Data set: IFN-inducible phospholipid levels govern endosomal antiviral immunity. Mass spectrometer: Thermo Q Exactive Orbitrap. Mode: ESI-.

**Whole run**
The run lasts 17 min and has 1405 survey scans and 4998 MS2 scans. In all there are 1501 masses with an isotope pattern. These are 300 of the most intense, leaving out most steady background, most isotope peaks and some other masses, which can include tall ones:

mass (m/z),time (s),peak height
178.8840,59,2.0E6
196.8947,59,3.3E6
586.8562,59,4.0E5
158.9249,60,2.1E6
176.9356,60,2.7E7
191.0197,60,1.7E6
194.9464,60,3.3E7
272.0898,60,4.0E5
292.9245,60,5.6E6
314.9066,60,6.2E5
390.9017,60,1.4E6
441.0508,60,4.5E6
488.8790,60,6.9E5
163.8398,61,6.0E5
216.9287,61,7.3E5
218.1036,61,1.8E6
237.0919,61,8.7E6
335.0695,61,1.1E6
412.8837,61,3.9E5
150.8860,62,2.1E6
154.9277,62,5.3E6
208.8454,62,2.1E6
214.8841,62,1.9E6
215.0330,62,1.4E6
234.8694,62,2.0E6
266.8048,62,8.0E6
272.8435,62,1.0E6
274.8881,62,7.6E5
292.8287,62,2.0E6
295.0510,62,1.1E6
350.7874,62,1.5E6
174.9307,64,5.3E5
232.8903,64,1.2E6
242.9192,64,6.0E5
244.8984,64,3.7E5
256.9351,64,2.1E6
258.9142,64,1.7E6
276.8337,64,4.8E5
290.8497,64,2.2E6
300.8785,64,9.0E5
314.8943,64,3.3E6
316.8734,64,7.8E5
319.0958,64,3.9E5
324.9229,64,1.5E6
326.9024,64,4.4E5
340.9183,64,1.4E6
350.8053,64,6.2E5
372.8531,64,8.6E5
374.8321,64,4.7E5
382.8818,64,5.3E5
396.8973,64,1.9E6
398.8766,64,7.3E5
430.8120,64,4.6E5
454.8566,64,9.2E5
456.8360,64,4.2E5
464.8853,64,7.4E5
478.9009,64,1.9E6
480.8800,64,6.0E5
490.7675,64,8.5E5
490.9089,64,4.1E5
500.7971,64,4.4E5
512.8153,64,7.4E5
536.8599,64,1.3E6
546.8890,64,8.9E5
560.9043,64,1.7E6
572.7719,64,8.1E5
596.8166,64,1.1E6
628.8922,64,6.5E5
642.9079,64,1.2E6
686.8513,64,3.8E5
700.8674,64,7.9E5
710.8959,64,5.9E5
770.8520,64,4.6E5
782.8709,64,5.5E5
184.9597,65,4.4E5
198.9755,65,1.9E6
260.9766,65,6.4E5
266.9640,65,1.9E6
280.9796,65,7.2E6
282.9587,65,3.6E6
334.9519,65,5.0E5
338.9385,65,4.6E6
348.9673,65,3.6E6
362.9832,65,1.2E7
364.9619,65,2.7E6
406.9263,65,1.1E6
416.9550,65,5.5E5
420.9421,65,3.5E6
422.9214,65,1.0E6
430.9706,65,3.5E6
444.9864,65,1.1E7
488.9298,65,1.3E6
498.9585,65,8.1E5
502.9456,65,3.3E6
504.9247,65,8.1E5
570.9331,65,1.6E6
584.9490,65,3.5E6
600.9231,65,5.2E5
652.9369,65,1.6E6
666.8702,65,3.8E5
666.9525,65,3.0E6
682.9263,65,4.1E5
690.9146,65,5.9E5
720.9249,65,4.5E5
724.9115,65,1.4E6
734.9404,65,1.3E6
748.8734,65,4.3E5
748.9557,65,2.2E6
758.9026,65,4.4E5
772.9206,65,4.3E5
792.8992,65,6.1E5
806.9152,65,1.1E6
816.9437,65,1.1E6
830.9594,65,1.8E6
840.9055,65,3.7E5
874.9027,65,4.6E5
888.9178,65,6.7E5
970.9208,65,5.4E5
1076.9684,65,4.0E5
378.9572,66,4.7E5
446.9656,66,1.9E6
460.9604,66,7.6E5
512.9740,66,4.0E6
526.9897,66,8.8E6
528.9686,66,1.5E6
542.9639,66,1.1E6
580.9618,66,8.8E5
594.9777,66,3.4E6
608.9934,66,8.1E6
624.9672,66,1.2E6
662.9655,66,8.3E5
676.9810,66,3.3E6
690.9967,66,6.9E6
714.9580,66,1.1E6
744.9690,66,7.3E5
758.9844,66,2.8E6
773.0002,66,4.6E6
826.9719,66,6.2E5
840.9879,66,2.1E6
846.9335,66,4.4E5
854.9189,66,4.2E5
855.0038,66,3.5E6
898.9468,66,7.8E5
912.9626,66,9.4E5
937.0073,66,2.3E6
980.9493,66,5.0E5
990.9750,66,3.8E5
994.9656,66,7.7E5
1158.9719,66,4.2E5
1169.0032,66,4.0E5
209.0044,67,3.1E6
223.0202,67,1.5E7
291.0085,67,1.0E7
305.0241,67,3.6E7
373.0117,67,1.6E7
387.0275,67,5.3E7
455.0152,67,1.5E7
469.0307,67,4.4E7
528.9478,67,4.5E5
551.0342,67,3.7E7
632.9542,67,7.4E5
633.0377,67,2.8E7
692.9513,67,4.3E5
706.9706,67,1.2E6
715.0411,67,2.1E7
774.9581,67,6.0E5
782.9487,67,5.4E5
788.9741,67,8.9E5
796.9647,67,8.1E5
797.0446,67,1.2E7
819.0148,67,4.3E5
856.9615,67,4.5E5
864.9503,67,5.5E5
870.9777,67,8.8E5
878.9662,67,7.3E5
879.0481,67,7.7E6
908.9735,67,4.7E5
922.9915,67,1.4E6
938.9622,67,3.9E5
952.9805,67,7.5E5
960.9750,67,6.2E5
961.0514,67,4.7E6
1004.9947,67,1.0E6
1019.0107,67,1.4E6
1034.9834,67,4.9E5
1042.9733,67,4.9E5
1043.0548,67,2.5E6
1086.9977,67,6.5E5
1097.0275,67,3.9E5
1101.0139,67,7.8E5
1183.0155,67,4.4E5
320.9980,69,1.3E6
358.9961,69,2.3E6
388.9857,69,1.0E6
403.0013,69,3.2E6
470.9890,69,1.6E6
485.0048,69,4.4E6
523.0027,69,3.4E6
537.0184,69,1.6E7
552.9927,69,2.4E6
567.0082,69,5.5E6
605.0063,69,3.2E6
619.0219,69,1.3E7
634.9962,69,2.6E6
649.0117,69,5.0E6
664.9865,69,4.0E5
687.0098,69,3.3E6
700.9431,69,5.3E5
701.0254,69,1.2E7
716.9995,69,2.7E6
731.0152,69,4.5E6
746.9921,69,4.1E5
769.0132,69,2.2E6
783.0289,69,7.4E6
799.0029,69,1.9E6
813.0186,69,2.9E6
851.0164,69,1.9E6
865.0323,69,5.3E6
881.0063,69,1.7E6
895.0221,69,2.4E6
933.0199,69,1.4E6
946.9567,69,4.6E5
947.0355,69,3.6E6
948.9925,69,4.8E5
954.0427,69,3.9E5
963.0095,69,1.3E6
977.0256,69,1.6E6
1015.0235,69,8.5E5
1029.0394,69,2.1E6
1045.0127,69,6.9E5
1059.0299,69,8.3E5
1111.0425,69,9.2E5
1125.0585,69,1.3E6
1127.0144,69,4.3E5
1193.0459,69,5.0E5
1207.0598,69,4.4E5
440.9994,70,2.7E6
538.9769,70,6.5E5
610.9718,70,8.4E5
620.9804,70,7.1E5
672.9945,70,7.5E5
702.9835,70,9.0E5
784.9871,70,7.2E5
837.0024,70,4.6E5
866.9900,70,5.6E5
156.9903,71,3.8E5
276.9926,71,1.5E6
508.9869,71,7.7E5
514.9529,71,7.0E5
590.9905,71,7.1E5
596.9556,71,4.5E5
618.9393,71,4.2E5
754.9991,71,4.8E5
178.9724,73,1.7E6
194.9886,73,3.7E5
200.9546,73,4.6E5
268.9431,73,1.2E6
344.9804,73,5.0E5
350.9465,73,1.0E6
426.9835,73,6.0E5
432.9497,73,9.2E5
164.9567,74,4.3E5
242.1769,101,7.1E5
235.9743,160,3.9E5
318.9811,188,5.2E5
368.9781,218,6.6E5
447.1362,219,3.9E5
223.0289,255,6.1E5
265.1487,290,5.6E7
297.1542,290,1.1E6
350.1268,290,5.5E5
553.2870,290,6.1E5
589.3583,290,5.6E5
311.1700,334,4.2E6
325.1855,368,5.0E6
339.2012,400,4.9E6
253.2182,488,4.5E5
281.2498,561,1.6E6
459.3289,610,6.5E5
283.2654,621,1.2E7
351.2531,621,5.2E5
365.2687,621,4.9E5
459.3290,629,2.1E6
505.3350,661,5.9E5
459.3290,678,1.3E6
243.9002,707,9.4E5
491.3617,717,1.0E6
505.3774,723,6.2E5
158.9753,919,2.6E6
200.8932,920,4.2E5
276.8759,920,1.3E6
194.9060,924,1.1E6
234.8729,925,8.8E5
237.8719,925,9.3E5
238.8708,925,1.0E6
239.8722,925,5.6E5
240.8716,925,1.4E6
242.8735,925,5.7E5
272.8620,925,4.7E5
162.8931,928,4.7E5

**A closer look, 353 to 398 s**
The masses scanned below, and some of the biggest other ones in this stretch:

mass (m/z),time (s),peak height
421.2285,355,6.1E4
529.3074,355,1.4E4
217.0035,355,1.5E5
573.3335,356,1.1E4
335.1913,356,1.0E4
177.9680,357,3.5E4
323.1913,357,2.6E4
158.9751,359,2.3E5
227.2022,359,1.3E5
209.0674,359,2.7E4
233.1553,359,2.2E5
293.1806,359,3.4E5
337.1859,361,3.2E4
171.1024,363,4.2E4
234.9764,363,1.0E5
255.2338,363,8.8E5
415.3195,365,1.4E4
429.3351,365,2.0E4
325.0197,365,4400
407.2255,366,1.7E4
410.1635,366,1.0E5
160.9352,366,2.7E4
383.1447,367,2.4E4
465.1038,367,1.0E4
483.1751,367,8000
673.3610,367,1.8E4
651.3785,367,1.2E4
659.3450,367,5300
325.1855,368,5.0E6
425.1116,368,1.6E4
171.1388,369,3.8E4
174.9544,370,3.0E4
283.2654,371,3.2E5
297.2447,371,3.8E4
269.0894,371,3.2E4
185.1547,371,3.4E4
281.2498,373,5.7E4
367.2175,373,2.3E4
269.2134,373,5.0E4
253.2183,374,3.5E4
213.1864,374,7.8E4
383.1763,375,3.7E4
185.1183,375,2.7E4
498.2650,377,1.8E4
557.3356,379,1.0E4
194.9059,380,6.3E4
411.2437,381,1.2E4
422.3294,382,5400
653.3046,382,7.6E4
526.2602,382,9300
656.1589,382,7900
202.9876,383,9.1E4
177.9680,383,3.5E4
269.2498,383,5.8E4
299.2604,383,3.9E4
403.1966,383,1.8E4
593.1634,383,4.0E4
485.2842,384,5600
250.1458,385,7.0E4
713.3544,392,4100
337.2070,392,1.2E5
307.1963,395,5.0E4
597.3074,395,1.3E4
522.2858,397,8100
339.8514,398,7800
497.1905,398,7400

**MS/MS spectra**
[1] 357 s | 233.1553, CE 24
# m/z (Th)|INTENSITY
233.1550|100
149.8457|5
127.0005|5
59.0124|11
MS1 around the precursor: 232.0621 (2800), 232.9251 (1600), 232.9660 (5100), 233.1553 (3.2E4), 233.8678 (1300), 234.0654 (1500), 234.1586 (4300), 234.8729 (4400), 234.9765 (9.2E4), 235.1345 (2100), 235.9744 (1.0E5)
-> Ion formula probably C15H21O2-.

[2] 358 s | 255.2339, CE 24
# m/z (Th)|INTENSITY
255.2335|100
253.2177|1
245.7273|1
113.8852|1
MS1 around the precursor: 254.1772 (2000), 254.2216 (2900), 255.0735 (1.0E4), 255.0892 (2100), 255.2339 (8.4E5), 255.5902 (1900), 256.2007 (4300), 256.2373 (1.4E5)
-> Ion formula probably C16H31O2-.

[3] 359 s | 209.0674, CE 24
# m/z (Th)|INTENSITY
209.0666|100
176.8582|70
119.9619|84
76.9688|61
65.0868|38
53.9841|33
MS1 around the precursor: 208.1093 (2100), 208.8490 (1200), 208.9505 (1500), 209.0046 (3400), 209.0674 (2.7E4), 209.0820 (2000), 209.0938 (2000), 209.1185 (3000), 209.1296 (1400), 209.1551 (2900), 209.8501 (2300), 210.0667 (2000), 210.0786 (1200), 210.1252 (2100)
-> Likely inorganic or metal-containing ion. A better scan would help confirm this. (p = 0.78)

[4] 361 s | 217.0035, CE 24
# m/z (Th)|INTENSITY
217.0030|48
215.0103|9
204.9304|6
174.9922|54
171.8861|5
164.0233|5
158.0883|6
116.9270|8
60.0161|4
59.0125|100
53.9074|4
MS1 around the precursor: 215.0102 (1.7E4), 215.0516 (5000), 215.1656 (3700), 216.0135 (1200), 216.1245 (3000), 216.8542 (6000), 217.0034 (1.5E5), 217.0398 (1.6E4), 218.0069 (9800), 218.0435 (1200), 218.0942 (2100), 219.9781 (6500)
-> Formula candidates: C4H11O6P2- 0.32. Precursor loses C2H2O to 174.9922.

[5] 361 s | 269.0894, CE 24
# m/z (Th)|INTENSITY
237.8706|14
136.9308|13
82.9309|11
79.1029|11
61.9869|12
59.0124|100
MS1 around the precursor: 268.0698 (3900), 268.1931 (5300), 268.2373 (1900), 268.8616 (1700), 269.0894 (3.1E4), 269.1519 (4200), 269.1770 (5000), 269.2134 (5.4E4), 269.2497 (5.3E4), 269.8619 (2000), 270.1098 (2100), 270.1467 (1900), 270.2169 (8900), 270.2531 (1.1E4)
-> Formula candidates: C9H17O9- 0.08. The spectrum may be mixed.

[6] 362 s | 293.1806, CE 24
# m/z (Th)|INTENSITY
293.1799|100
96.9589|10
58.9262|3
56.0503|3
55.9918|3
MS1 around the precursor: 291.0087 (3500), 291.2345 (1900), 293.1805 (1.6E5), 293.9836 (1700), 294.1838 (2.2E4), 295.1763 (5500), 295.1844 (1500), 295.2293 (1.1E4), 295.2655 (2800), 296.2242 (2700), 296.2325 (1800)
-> Ion formula probably C14H29O4S-. (p = 0.52).
Peaks:
  96.9589 = HO4S-
  293.1799 = C14H29O4S- (precursor)
Ranked candidates for C14H30O4S [M-H]-:
  30% sodium-tetradecyl-sulfate, CCCCC(CC)CCC(CC(C)C)OS(=O)(=O)O
  3% Myristyl sulfate, CCCCCCCCCCCCCCOS(=O)(=O)O
  67% other

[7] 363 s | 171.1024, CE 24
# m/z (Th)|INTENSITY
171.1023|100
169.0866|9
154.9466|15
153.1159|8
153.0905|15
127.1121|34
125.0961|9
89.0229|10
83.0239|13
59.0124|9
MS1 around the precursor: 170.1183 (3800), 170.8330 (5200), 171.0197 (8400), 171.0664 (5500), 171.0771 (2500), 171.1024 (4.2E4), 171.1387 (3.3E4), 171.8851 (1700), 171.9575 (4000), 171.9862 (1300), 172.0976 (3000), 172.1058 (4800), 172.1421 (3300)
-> Ion formula probably C9H15O3-. A better scan would help confirm this. The spectrum may be mixed.

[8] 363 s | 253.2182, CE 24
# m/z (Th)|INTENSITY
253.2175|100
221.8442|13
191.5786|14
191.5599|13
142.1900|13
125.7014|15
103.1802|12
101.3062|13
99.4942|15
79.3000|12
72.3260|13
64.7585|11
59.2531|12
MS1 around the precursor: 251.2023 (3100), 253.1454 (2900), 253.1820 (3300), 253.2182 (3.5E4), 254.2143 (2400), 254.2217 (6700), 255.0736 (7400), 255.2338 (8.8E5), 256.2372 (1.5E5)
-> Ion formula probably C16H29O2-. A better scan would help confirm this. Some main peaks are unassigned, so the spectrum may be mixed.

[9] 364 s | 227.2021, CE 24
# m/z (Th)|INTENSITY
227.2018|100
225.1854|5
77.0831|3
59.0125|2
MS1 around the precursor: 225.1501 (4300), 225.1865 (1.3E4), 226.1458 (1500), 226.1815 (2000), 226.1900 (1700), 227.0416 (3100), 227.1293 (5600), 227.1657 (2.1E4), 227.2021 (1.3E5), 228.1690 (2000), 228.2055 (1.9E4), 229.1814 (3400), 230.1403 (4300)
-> The ion is C14H27O2-.

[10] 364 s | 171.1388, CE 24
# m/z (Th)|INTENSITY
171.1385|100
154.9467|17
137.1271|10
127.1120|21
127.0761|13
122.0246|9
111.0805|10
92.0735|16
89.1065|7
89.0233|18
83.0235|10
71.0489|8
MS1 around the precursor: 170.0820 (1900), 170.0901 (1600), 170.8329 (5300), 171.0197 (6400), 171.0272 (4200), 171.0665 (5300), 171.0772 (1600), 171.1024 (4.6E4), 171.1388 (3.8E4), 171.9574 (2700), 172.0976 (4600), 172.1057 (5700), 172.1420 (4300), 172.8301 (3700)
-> The ion is C10H19O2-. A better scan would help confirm this. The spectrum may be mixed.

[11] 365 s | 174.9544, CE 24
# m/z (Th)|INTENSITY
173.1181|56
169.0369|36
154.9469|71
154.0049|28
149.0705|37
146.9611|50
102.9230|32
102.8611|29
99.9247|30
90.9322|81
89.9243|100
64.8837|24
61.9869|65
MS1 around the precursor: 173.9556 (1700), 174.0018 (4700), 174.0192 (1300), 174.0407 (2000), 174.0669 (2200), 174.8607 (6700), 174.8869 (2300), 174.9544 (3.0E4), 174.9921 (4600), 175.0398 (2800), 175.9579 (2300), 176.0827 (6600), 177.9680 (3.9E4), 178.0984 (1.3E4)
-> Likely inorganic or metal-containing ion. (p = 0.80)

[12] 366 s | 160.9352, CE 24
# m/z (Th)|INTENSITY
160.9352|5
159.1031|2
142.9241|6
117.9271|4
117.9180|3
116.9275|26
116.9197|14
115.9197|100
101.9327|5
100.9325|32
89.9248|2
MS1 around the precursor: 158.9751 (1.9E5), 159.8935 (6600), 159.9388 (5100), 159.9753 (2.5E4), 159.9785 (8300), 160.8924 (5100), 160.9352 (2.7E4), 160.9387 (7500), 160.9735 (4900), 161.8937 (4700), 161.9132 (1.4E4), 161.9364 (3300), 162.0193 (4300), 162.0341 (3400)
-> Likely inorganic or metal-containing ion. (p = 0.80)

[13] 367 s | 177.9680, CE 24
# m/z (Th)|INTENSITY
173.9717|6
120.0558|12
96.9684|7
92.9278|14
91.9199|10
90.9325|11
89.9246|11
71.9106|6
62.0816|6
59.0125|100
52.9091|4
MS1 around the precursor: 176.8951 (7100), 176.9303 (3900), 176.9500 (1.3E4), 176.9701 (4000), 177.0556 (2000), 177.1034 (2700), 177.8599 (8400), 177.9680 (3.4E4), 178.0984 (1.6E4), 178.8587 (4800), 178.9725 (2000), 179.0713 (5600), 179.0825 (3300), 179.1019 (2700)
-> Likely inorganic or metal-containing ion. (p = 0.80)

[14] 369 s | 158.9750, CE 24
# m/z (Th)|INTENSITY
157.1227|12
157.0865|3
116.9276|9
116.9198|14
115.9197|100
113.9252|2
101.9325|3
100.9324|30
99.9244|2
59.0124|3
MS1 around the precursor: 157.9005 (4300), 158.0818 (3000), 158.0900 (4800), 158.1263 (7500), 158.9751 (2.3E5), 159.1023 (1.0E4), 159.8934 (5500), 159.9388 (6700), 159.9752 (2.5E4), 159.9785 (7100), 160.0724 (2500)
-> Likely inorganic or metal-containing ion. (p = 0.80)

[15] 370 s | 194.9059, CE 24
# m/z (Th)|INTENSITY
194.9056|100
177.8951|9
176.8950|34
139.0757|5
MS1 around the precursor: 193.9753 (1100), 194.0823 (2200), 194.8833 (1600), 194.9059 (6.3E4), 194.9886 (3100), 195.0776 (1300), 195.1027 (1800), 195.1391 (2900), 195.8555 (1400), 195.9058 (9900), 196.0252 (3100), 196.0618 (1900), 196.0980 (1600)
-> Likely inorganic or metal-containing ion. A better scan would help confirm this. (p = 0.78)

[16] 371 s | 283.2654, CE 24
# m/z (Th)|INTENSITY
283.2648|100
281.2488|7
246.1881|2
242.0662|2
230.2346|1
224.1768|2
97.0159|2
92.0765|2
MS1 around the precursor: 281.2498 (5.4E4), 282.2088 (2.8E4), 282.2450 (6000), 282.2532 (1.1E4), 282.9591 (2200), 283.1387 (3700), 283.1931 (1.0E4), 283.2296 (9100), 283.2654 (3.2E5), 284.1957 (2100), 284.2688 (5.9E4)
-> Ion C18H35O2-, likely [M-H]- of C18H36O2; structure open.

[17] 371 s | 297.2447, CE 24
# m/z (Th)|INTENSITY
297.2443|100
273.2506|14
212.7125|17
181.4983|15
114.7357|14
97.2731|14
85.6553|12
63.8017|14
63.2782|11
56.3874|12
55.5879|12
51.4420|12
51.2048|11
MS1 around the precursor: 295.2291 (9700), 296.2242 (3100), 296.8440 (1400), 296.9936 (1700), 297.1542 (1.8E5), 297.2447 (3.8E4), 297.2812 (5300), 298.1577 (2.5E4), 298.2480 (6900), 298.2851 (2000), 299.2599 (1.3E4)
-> The ion is C18H33O3-. A better scan would help confirm this. The spectrum may be mixed.

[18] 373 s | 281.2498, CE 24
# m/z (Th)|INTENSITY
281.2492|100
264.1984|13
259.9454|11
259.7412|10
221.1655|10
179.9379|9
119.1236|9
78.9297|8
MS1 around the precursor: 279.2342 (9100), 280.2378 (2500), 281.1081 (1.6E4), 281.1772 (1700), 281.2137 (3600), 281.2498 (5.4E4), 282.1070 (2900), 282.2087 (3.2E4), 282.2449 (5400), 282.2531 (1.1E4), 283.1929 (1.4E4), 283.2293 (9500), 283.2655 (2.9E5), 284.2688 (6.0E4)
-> Ion formula probably C18H33O2-. A better scan would help confirm this.

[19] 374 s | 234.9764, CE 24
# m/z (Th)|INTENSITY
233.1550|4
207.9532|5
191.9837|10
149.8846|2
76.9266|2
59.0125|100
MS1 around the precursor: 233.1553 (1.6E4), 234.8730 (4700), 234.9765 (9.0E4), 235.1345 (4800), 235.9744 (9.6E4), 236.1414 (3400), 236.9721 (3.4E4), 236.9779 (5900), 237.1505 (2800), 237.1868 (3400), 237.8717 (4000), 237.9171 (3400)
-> Formula candidates: C6H4ClN2O6- 0.42; C4H9ClO7P- 0.11.

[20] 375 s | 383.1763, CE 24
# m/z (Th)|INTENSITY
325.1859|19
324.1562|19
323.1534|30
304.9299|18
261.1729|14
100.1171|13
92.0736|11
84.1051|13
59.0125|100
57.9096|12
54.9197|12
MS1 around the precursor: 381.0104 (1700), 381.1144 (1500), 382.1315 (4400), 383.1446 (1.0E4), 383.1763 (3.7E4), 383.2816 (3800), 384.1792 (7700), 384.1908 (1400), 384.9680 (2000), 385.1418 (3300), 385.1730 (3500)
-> Formula candidates: C22H24FN2O3- 0.09. Precursor loses C2H4O2 to 323.1534.

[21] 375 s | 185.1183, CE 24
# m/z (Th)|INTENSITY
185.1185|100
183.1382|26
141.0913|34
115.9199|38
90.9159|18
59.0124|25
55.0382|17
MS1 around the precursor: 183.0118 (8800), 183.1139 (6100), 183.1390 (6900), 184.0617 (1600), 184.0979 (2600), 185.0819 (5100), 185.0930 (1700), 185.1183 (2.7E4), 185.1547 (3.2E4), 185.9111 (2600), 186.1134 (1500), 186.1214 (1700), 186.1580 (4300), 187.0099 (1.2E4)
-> Ion formula probably C10H17O3-. A better scan would help confirm this. The spectrum may be mixed.

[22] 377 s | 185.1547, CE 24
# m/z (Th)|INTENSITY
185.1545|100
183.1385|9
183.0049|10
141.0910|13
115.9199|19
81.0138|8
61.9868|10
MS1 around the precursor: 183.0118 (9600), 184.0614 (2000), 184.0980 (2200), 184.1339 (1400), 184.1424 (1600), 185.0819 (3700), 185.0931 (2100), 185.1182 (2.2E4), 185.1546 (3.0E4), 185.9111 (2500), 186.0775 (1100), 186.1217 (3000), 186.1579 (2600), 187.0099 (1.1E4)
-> The ion is C11H21O2-. A better scan would help confirm this.

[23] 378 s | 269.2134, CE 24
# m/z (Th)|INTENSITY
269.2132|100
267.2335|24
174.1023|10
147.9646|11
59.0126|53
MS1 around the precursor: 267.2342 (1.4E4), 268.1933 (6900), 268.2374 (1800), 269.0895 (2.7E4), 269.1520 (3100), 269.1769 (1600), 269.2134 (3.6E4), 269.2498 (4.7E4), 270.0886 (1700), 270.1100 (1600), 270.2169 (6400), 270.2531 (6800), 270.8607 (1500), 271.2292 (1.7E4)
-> Ion formula probably C16H29O3-. A better scan would help confirm this. (p = 0.72) The spectrum may be mixed.
Peaks:
  59.0126 = C2H3O2-
  269.2132 = C16H29O3- (precursor)

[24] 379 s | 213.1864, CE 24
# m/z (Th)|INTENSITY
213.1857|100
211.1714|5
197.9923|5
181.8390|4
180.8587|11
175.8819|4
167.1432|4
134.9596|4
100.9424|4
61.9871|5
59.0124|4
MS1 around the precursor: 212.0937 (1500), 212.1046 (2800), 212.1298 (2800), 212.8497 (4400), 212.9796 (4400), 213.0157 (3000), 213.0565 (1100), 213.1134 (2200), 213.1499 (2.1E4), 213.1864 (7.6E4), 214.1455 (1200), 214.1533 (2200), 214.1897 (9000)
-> Ion formula probably C13H25O2-. A better scan would help confirm this.

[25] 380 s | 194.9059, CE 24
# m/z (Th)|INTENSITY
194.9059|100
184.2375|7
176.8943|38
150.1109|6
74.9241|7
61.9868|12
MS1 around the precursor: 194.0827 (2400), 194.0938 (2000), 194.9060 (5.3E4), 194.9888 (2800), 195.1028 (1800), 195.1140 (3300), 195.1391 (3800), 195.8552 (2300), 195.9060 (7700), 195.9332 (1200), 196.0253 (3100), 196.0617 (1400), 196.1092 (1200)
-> Likely inorganic or metal-containing ion. (p = 0.65)

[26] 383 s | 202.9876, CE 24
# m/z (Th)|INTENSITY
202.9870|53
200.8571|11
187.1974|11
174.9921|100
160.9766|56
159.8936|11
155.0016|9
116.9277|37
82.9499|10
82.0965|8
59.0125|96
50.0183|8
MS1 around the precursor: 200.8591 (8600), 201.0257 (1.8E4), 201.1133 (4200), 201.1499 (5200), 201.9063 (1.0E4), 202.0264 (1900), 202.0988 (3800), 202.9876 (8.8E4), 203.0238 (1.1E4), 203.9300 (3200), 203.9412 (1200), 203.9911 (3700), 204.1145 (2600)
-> Formula candidates: C3H9O6P2- 0.69. Under C3H9O6P2-: fragment formulas: 174.9921 C2H9O5P2-, 160.9766 CH7O5P2-, 59.0125 C2H3O2-. Precursor loses CO to 174.9921, C2H2O to 160.9766.

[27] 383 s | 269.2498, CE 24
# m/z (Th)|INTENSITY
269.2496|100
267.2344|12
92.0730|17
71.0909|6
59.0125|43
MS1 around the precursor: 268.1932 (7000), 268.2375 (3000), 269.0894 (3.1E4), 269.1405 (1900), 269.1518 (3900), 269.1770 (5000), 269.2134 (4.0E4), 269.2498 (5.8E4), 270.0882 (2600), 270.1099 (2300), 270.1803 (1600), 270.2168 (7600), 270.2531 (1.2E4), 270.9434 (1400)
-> Ion formula probably C17H33O2-. (p = 0.57) The spectrum may be mixed.
Peaks:
  59.0125 = C2H3O2-
  269.2496 = C17H33O2- (precursor)

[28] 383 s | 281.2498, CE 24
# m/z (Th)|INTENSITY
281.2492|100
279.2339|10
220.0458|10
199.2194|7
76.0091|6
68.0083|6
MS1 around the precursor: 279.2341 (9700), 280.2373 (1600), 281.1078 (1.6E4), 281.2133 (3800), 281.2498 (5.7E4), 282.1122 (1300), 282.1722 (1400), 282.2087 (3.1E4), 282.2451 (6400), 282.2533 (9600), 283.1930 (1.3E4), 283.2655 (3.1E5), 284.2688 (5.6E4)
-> Ion formula probably C18H33O2-. A better scan would help confirm this.

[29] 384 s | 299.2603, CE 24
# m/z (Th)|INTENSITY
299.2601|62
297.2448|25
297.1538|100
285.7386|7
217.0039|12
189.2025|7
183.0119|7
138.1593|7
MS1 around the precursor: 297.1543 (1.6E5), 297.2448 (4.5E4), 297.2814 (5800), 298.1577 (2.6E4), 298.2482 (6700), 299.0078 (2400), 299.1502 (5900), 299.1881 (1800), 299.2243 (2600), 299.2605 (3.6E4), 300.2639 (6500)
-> Ion formula probably C18H35O3-.

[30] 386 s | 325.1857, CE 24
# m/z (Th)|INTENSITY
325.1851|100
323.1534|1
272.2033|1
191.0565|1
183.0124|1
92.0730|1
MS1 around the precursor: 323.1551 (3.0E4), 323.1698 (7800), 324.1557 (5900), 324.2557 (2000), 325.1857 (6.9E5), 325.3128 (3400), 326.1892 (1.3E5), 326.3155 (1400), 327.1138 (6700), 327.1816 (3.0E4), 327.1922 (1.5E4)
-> Ion C18H29O3S-, likely [M-H]- of C18H30O3S; structure open.

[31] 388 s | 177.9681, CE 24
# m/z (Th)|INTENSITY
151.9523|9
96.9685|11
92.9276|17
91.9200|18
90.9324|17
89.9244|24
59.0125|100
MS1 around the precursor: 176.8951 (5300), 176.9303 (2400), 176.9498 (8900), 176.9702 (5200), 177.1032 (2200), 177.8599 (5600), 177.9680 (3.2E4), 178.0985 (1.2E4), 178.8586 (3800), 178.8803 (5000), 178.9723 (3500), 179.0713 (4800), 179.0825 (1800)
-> Likely inorganic or metal-containing ion. (p = 0.80)

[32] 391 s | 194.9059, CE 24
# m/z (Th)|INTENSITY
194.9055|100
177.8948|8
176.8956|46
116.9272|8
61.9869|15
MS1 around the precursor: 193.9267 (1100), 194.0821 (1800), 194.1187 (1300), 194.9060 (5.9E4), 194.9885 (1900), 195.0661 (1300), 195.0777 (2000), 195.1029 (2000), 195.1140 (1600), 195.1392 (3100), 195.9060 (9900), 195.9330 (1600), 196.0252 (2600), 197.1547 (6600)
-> Likely inorganic or metal-containing ion. (p = 0.65)

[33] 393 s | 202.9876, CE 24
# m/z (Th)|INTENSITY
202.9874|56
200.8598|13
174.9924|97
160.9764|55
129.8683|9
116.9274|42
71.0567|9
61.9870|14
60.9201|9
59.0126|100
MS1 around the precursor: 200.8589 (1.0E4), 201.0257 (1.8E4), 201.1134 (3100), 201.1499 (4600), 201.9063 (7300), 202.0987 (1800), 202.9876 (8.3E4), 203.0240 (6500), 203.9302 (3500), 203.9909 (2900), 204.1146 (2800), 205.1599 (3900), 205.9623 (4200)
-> Formula candidates: C3H9O6P2- 0.78; C5H4N2O5P- 0.10. Under C3H9O6P2-: peaks explained: 174.9924 C2H9O5P2-, 160.9764 CH7O5P2-, 59.0126 C2H3O2-. Precursor loses CO to 174.9924, C2H2O to 160.9764.

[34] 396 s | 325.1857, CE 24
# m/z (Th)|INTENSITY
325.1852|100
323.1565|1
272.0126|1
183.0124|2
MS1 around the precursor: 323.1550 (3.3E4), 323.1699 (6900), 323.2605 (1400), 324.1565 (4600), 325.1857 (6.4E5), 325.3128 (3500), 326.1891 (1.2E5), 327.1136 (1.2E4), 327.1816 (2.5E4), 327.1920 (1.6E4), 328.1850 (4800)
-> Ion formula probably C18H29O3S-. A better scan would help confirm this.

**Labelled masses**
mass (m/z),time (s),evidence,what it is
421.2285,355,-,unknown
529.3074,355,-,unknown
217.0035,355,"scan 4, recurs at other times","unknown (perhaps background, or a peak's tail)"
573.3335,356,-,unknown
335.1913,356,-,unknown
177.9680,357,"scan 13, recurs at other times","probably an inorganic or metal-containing ion (perhaps background, or a peak's tail)"
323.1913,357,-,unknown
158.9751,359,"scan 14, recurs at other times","probably an inorganic or metal-containing ion (perhaps background, or a peak's tail)"
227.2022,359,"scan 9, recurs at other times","probably C14H27O2- (perhaps background, or a peak's tail)"
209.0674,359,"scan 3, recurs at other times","probably an inorganic or metal-containing ion (perhaps background, or a peak's tail)"
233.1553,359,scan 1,tentatively C15H21O2-
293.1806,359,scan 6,tentatively C14H29O4S-
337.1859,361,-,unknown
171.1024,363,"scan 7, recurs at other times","tentatively C9H15O3- (the spectrum may be mixed) (perhaps background, or a peak's tail)"
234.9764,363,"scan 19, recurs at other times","unknown (perhaps background, or a peak's tail)"
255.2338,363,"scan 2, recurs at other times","tentatively C16H31O2- (perhaps background, or a peak's tail)"
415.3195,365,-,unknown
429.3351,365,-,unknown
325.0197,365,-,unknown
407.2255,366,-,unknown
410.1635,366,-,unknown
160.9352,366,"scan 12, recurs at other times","probably an inorganic or metal-containing ion (perhaps background, or a peak's tail)"
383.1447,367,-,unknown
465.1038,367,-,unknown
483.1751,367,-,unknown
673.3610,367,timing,probably [2M+Na-2H]- of the molecule that gives 325.1855 (C18H30O3S)
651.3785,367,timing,probably [2M-H]- of the molecule that gives 325.1855 (C18H30O3S)
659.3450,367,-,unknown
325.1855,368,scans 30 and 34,probably C18H30O3S [M-H]-
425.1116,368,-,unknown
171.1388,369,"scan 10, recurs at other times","probably C10H19O2- (the spectrum may be mixed) (perhaps background, or a peak's tail)"
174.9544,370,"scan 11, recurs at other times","probably an inorganic or metal-containing ion (perhaps background, or a peak's tail)"
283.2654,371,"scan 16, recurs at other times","probably C18H36O2 [M-H]- (perhaps background, or a peak's tail)"
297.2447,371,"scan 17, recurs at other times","probably C18H33O3- (the spectrum may be mixed) (perhaps background, or a peak's tail)"
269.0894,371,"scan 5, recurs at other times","unknown (perhaps background, or a peak's tail)"
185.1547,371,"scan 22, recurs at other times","probably C11H21O2- (perhaps background, or a peak's tail)"
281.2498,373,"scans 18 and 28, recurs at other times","tentatively C18H33O2- (perhaps background, or a peak's tail)"
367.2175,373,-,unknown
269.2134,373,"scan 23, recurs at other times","tentatively C16H29O3- (the spectrum may be mixed) (perhaps background, or a peak's tail)"
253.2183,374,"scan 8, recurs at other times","tentatively C16H29O2- (the spectrum may be mixed) (perhaps background, or a peak's tail)"
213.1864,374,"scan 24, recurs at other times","tentatively C13H25O2- (perhaps background, or a peak's tail)"
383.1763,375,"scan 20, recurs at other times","unknown (perhaps background, or a peak's tail)"
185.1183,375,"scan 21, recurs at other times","tentatively C10H17O3- (the spectrum may be mixed) (perhaps background, or a peak's tail)"
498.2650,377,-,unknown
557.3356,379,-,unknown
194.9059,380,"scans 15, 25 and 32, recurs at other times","probably an inorganic or metal-containing ion (perhaps background, or a peak's tail)"
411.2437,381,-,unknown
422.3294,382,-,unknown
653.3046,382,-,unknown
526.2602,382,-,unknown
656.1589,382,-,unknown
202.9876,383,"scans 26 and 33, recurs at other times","unknown (perhaps background, or a peak's tail)"
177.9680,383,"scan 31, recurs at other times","probably an inorganic or metal-containing ion (perhaps background, or a peak's tail)"
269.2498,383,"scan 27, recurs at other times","tentatively C17H33O2- (the spectrum may be mixed) (perhaps background, or a peak's tail)"
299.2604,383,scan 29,tentatively C18H35O3-
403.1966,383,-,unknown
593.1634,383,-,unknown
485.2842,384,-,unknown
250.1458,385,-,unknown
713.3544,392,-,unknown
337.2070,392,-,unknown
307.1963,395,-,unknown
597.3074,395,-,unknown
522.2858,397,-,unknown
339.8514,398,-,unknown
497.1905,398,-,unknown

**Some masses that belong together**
- At 368 s, 3 masses probably come from one molecule, C18H30O3S: 325.1855 [M-H]-, 651.3785 [2M-H]- and 673.3610 [2M+Na-2H]-.